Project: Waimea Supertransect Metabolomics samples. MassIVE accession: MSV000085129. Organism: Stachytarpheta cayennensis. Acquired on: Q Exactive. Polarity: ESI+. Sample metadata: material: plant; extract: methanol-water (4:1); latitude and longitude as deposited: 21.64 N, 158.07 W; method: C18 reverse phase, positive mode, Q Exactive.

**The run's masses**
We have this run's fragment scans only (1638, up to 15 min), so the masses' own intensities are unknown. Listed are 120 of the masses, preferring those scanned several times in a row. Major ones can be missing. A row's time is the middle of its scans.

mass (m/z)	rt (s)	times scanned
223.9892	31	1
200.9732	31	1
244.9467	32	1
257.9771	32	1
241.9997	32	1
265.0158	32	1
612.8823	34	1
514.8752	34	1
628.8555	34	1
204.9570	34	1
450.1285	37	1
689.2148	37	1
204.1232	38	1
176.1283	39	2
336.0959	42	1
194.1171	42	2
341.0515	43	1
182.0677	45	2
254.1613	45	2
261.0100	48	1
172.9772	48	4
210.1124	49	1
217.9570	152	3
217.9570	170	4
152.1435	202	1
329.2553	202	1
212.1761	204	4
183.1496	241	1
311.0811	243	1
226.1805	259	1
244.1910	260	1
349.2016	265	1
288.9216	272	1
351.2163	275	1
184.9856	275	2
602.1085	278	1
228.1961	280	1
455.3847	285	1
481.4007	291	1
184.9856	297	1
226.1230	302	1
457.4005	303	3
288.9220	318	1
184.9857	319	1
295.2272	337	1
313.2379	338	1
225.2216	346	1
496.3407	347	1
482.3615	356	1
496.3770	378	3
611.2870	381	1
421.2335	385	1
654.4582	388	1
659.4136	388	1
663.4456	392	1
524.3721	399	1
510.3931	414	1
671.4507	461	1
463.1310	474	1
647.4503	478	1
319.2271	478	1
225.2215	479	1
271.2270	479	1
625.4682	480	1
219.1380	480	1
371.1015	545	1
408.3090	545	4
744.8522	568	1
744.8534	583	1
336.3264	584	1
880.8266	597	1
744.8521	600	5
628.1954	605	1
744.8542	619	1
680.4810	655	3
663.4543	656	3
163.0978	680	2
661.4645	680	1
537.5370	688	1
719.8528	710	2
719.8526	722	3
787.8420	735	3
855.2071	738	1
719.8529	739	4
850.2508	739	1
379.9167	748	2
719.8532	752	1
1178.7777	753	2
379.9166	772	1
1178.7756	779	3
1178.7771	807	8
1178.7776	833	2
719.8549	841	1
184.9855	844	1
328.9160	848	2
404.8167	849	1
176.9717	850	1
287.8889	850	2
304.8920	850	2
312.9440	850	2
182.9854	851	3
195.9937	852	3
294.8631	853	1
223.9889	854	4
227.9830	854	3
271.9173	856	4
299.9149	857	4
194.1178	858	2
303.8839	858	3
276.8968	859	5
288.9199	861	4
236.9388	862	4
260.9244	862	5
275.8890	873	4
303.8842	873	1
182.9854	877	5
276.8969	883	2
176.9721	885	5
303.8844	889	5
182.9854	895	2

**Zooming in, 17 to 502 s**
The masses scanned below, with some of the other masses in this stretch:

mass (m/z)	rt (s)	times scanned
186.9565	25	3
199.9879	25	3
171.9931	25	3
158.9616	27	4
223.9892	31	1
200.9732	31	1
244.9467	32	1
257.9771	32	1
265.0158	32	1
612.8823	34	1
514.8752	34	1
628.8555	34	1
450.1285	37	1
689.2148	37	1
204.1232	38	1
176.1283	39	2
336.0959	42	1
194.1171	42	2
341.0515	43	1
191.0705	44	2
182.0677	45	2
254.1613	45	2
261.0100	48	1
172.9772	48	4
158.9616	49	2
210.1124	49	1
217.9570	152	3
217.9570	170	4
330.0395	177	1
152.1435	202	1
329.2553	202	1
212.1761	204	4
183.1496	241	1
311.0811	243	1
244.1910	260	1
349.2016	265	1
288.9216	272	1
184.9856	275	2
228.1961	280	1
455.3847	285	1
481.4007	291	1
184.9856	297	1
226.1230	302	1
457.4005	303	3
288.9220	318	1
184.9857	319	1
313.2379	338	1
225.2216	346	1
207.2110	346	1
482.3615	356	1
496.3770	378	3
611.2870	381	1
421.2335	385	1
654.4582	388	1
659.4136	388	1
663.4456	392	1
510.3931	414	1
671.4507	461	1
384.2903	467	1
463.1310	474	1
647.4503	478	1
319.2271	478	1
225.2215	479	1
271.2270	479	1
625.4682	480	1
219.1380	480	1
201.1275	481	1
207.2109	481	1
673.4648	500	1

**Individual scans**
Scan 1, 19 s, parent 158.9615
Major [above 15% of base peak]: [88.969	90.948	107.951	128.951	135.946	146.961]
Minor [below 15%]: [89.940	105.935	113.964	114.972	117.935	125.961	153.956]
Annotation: Likely salt cluster ion.

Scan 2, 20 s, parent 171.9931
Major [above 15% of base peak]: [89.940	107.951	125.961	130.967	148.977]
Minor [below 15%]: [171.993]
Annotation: Likely inorganic or metal-containing ion.

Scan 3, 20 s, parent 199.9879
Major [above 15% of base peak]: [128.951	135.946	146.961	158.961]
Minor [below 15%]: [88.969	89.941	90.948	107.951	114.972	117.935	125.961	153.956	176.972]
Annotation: Likely inorganic or metal-containing ion.

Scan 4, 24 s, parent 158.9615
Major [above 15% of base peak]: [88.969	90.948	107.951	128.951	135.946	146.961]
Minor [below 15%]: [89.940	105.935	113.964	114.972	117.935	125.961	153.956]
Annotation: Likely salt cluster ion.

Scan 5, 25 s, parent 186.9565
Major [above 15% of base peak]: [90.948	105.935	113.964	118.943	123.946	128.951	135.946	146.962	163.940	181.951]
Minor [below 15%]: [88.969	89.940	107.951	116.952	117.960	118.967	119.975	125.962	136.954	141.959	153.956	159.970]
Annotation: Likely inorganic or metal-containing ion.

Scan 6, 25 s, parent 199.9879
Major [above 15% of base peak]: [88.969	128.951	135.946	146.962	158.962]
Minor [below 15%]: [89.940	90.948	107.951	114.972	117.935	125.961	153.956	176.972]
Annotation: Likely inorganic or metal-containing ion.

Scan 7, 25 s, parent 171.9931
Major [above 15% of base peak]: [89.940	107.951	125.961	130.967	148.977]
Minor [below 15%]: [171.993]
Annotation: Likely inorganic or metal-containing ion.

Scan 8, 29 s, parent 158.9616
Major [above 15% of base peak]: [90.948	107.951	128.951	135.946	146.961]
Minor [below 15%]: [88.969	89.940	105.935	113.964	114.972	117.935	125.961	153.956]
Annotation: Likely salt cluster ion.

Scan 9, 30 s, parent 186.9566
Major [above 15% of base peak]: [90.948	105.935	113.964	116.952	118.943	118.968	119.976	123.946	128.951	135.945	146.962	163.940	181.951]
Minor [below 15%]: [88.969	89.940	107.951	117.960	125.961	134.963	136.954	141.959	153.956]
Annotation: Likely inorganic or metal-containing ion.

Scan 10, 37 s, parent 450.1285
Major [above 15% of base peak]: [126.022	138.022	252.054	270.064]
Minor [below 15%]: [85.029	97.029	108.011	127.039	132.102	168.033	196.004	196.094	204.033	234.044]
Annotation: Likely formula C14H27NO13S ([M+H]+, ion C14H28NO13S+).
Peak formulas, by exact mass:
- 85.029 = C4H5O2+
- 97.029 = C5H5O2+
- 108.011 = C2H6NO2S+
- 126.022 = C2H8NO3S+
- 138.022 = C3H8NO3S+
- 204.033 = C7H10NO4S+
- 252.054 = C8H14NO6S+ loss of C6H14O7

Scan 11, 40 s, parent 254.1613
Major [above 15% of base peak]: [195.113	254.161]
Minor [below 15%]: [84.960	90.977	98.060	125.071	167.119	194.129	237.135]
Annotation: [M+H]+ of C11H19N5O2; a weak lead is Verpacamide A, NC(N)=NCCCC1NC(=O)C2CCCN2C1=O or something close to it. Class: Carboxylic acids and derivatives.
Peak formulas, by exact mass:
- 167.119 = C9H15N2O+ loss of C2H5N3O
- 194.129 = C10H16N3O+ loss of CH4N2O
- 195.113 = C10H15N2O2+ loss of CH5N3
- 237.135 = C11H17N4O2+ loss of NH3
- 254.161 = C11H20N5O2+ (precursor)

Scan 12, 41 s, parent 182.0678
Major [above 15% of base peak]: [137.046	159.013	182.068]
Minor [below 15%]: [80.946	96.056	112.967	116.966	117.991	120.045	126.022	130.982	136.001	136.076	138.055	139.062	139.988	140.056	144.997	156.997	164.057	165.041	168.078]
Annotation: Likely formula C6H7N5O2 ([M+H]+, ion C6H8N5O2+). This scan alone may not settle the call.
Peak formulas, by exact mass:
- 96.056 = C4H6N3+ loss of C2H2N2O2
- 137.046 = C5H5N4O+ loss of CH3NO
- 138.055 = C5H6N4O+•
- 139.062 = C5H7N4O+ loss of HNCO
- 164.057 = C6H6N5O+ loss of H2O
- 165.041 = C6H5N4O2+ loss of NH3
- 182.068 = C6H8N5O2+ (precursor)
Possible structures for C6H7N5O2 [M+H]+ (probability):
- 2-amino-4a,5,7,8-tetrahydropteridine-4,6-dione, NC1=NC(=O)C2NC(=O)CNC2=N1: 0.20
- 2-imino-7-methyl-3H-purine-6,8-diol, Cn1c(=O)[nH]c2[nH]c(N)nc(=O)c21: 0.08
- Cn1c(=O)[nH]c2c(N)[nH]c(=O)nc21: 0.05
- 2-amino-7-hydroxy-7,8-dihydro-3H-pteridin-4-one, Nc1nc2c(c(=O)[nH]1)N=CC(O)N2: 0.03
- none of these: 0.64

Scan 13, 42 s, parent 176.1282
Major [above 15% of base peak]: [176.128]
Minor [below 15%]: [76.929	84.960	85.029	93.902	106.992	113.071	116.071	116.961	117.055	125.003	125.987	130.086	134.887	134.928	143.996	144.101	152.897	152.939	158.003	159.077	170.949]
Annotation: Ion formula probably C8H18NO3+.

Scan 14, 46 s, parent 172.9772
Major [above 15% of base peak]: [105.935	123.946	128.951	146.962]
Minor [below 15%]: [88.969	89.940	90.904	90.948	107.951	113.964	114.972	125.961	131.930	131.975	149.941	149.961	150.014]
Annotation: Likely inorganic or metal-containing ion.

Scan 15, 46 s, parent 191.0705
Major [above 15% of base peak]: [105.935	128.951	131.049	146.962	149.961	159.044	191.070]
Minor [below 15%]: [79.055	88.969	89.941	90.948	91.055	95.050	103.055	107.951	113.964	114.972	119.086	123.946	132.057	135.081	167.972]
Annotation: Composition C11H11O3+; not identified further.

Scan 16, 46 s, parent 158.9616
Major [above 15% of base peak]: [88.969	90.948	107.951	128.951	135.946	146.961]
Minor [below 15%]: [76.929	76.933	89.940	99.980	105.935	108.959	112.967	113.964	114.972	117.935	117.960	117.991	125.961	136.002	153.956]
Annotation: Likely salt cluster ion.

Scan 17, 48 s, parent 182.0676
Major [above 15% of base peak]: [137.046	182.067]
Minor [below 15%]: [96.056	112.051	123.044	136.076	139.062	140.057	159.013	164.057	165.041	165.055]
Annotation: Likely formula C6H7N5O2 ([M+H]+, ion C6H8N5O2+).
Peak formulas, by exact mass:
- 96.056 = C4H6N3+ loss of C2H2N2O2
- 112.051 = C4H6N3O+ loss of C2H2N2O
- 137.046 = C5H5N4O+ loss of CH3NO
- 139.062 = C5H7N4O+ loss of HNCO
- 164.057 = C6H6N5O+ loss of H2O
- 165.041 = C6H5N4O2+ loss of NH3
- 182.067 = C6H8N5O2+ (precursor)
Possible structures for C6H7N5O2 [M+H]+ (probability):
- 2-amino-4a,5,7,8-tetrahydropteridine-4,6-dione, NC1=NC(=O)C2NC(=O)CNC2=N1: 0.24
- 2-imino-7-methyl-3H-purine-6,8-diol, Cn1c(=O)[nH]c2[nH]c(N)nc(=O)c21: 0.09
- Cn1c(=O)[nH]c2c(N)[nH]c(=O)nc21: 0.06
- 2-amino-7-hydroxy-7,8-dihydro-3H-pteridin-4-one, Nc1nc2c(c(=O)[nH]1)N=CC(O)N2: 0.03
- none of these: 0.58

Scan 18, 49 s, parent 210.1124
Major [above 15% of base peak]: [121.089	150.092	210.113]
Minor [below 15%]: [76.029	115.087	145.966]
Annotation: Likely formula C11H15NO3 ([M+H]+, ion C11H16NO3+).
Peak formulas, by exact mass:
- 121.089 = C8H11N+•
- 150.092 = C9H12NO+ loss of C2H4O2
- 210.113 = C11H16NO3+ (precursor)

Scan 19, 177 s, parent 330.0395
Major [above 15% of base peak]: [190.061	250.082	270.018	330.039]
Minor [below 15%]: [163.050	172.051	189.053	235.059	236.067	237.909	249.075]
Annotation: Precursor loses SO3 to 250.082.

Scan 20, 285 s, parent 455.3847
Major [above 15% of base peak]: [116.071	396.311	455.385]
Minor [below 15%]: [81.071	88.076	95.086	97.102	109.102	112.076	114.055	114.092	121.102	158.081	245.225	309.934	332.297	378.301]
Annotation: Composition C26H51N2O4+; not identified further. Class: Carboxylic acids and derivatives.
Peak formulas, by exact mass:
- 81.071 = C6H9+
- 88.076 = C4H10NO+
- 95.086 = C7H11+
- 112.076 = C6H10NO+
- 116.071 = C5H10NO2+
- 158.081 = C7H12NO3+
- 378.301 = C23H40NO3+
- 396.311 = C23H42NO4+ loss of C3H9N
- 455.385 = C26H51N2O4+ (precursor)

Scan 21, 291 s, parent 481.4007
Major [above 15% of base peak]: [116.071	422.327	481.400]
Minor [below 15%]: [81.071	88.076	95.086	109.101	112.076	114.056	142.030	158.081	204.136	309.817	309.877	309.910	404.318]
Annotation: Ion formula probably C28H53N2O4+.
Peak formulas, by exact mass:
- 81.071 = C6H9+
- 88.076 = C4H10NO+
- 95.086 = C7H11+
- 112.076 = C6H10NO+
- 116.071 = C5H10NO2+
- 158.081 = C7H12NO3+
- 404.318 = C25H42NO3+
- 422.327 = C25H44NO4+ loss of C3H9N
- 481.400 = C28H53N2O4+ (precursor)

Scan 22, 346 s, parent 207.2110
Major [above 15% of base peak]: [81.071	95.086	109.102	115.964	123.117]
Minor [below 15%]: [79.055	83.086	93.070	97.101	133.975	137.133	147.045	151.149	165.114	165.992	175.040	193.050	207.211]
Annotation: Composition C15H27+; not identified further.
Peak formulas, by exact mass:
- 79.055 = C6H7+ loss of C9H20
- 81.071 = C6H9+ loss of C9H18
- 83.086 = C6H11+ loss of C9H16
- 95.086 = C7H11+ loss of C8H16
- 97.101 = C7H13+ loss of C8H14
- 109.102 = C8H13+ loss of C7H14
- 123.117 = C9H15+ loss of C6H12
- 137.133 = C10H17+ loss of C5H10
- 207.211 = C15H27+ (precursor)

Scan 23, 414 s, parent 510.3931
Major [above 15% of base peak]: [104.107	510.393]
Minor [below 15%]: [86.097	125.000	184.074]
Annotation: [M+H]+ of LPC O-18:0, C26H56NO6P; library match, given at the level the spectrum supports. Belongs to ether lysophosphatidylcholine.
Peak formulas, by exact mass:
- 86.097 = C5H12N+
- 104.107 = C5H14NO+
- 125.000 = C2H6O4P+
- 184.074 = C5H15NO4P+
- 510.393 = C26H57NO6P+ (precursor)

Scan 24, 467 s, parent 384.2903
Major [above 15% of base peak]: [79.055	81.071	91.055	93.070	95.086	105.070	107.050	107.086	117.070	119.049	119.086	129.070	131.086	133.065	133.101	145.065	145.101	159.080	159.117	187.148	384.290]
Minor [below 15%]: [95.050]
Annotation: Ion formula probably C25H38NO2+.
Peak formulas, by exact mass:
- 79.055 = C6H7+
- 81.071 = C6H9+
- 91.055 = C7H7+
- 93.070 = C7H9+
- 95.050 = C6H7O+
- 95.086 = C7H11+
- 105.070 = C8H9+
- 107.050 = C7H7O+
- 107.086 = C8H11+
- 117.070 = C9H9+
- 119.049 = C8H7O+
- 119.086 = C9H11+
- 129.070 = C10H9+
- 131.086 = C10H11+
- 133.065 = C9H9O+
- 133.101 = C10H13+
- 145.065 = C10H9O+
- 145.101 = C11H13+
- 159.117 = C12H15+
- 187.148 = C14H19+ loss of C11H19NO2
- 384.290 = C25H38NO2+ (precursor)

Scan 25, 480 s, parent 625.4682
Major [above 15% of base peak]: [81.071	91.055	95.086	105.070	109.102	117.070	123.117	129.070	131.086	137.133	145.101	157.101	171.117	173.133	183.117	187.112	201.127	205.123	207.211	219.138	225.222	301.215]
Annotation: Ion formula probably C36H65O8+.
Peak formulas, by exact mass:
- 81.071 = C6H9+
- 91.055 = C7H7+
- 95.086 = C7H11+
- 105.070 = C8H9+
- 109.102 = C8H13+
- 117.070 = C9H9+
- 123.117 = C9H15+
- 129.070 = C10H9+
- 131.086 = C10H11+
- 137.133 = C10H17+
- 145.101 = C11H13+
- 157.101 = C12H13+
- 171.117 = C13H15+
- 173.133 = C13H17+
- 183.117 = C14H15+
- 187.112 = C13H15O+
- 201.127 = C14H17O+
- 205.123 = C13H17O2+
- 207.211 = C15H27+
- 225.222 = C15H29O+

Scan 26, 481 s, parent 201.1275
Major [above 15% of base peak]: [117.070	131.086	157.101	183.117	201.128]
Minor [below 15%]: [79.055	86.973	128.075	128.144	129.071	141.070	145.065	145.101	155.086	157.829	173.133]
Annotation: Composition C14H17O+; not identified further.
Peak formulas, by exact mass:
- 79.055 = C6H7+ loss of C8H10O
- 117.070 = C9H9+ loss of C5H8O
- 129.071 = C10H9+ loss of C4H8O
- 131.086 = C10H11+ loss of C4H6O
- 141.070 = C11H9+ loss of C3H8O
- 145.065 = C10H9O+ loss of C4H8
- 145.101 = C11H13+ loss of C3H4O
- 155.086 = C12H11+ loss of C2H6O
- 157.101 = C12H13+ loss of C2H4O
- 173.133 = C13H17+ loss of CO
- 183.117 = C14H15+ loss of H2O
- 201.128 = C14H17O+ (precursor)

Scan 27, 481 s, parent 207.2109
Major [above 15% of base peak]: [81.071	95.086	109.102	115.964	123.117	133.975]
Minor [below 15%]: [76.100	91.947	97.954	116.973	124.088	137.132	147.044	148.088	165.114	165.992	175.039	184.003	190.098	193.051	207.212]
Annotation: Composition C15H27+; not identified further. Another ion of the same compound would help confirm this.
Peak formulas, by exact mass:
- 81.071 = C6H9+ loss of C9H18
- 95.086 = C7H11+ loss of C8H16
- 109.102 = C8H13+ loss of C7H14
- 123.117 = C9H15+ loss of C6H12
- 137.132 = C10H17+ loss of C5H10
- 207.212 = C15H27+ (precursor)

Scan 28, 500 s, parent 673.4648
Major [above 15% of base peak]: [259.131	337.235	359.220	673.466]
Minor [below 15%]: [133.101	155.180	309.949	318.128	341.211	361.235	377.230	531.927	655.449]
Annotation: Candidate ion formulas, none certain: C35H65N2O10+ 0.17.

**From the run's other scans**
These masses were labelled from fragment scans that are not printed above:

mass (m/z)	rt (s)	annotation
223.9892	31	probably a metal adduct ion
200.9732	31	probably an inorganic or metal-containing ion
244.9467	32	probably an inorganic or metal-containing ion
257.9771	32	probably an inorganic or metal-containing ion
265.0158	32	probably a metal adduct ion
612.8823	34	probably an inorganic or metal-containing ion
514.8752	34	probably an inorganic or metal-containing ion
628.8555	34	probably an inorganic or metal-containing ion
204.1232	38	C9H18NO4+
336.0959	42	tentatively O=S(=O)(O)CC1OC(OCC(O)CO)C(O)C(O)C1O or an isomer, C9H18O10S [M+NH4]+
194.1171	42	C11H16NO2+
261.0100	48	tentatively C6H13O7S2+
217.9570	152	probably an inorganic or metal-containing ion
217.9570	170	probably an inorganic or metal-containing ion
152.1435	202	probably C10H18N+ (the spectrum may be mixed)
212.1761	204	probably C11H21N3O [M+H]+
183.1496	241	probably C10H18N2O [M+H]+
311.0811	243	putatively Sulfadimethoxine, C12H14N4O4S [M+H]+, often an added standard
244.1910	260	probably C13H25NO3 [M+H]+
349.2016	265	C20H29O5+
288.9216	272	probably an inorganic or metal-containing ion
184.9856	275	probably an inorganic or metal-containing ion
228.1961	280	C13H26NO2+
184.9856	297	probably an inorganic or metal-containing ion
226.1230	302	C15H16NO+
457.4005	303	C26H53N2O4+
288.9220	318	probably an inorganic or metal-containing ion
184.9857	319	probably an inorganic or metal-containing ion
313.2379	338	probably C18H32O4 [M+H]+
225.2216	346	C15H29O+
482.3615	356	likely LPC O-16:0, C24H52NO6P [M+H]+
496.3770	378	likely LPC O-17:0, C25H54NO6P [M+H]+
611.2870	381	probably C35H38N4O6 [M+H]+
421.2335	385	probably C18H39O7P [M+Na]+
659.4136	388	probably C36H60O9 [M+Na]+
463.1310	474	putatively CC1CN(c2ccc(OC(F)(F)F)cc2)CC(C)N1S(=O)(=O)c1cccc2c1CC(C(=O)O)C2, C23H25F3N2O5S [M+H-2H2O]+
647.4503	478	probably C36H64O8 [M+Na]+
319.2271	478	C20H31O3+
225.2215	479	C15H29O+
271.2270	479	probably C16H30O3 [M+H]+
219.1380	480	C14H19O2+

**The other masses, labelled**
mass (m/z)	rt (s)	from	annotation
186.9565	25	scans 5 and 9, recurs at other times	probably an inorganic or metal-containing ion (perhaps background, or a peak's tail)
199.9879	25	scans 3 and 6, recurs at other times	probably an inorganic or metal-containing ion (perhaps background, or a peak's tail)
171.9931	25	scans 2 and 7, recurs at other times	probably an inorganic or metal-containing ion (perhaps background, or a peak's tail)
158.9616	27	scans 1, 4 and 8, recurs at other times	probably a salt cluster ion (perhaps background, or a peak's tail)
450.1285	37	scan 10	probably C14H27NO13S [M+H]+
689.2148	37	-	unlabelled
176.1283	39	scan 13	tentatively C8H18NO3+
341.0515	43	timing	probably [M+Na]+ of the molecule that gives 336.0959 (tentatively O=S(=O)(O)CC1OC(OCC(O)CO)C(O)C(O)C1O or an isomer)
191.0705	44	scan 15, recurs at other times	probably C11H11O3+ (perhaps background, or a peak's tail)
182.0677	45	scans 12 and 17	probably C6H7N5O2 [M+H]+
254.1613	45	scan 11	tentatively Verpacamide A or an isomer, C11H19N5O2 [M+H]+
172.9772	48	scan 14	probably an inorganic or metal-containing ion
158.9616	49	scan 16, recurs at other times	probably a salt cluster ion (perhaps background, or a peak's tail)
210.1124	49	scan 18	probably C11H15NO3 [M+H]+
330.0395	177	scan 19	unlabelled
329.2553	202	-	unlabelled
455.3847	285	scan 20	C26H51N2O4+
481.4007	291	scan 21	tentatively C28H53N2O4+
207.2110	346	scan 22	C15H27+
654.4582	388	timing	probably [M+NH4]+ of the molecule that gives 659.4136 (C36H60O9)
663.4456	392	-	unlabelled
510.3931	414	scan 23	putatively LPC O-18:0, C26H56NO6P [M+H]+
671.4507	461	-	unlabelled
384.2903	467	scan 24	tentatively C25H38NO2+
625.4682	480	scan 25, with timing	probably [M+H]+ of the molecule that gives 647.4503 (C36H64O8)
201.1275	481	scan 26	C14H17O+
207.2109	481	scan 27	probably C15H27+
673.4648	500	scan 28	unlabelled

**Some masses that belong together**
- At 42 s, 2 masses probably come from one molecule, tentatively O=S(=O)(O)CC1OC(OCC(O)CO)C(O)C(O)C1O or an isomer (C9H18O10S): 336.0959 [M+NH4]+ and 341.0515 [M+Na]+.
- At 388 s, 2 masses probably come from one molecule, C36H60O9: 659.4136 [M+Na]+ and 654.4582 [M+NH4]+.
- At 478 s, 2 masses probably come from one molecule, C36H64O8: 647.4503 [M+Na]+ and 625.4682 [M+H]+.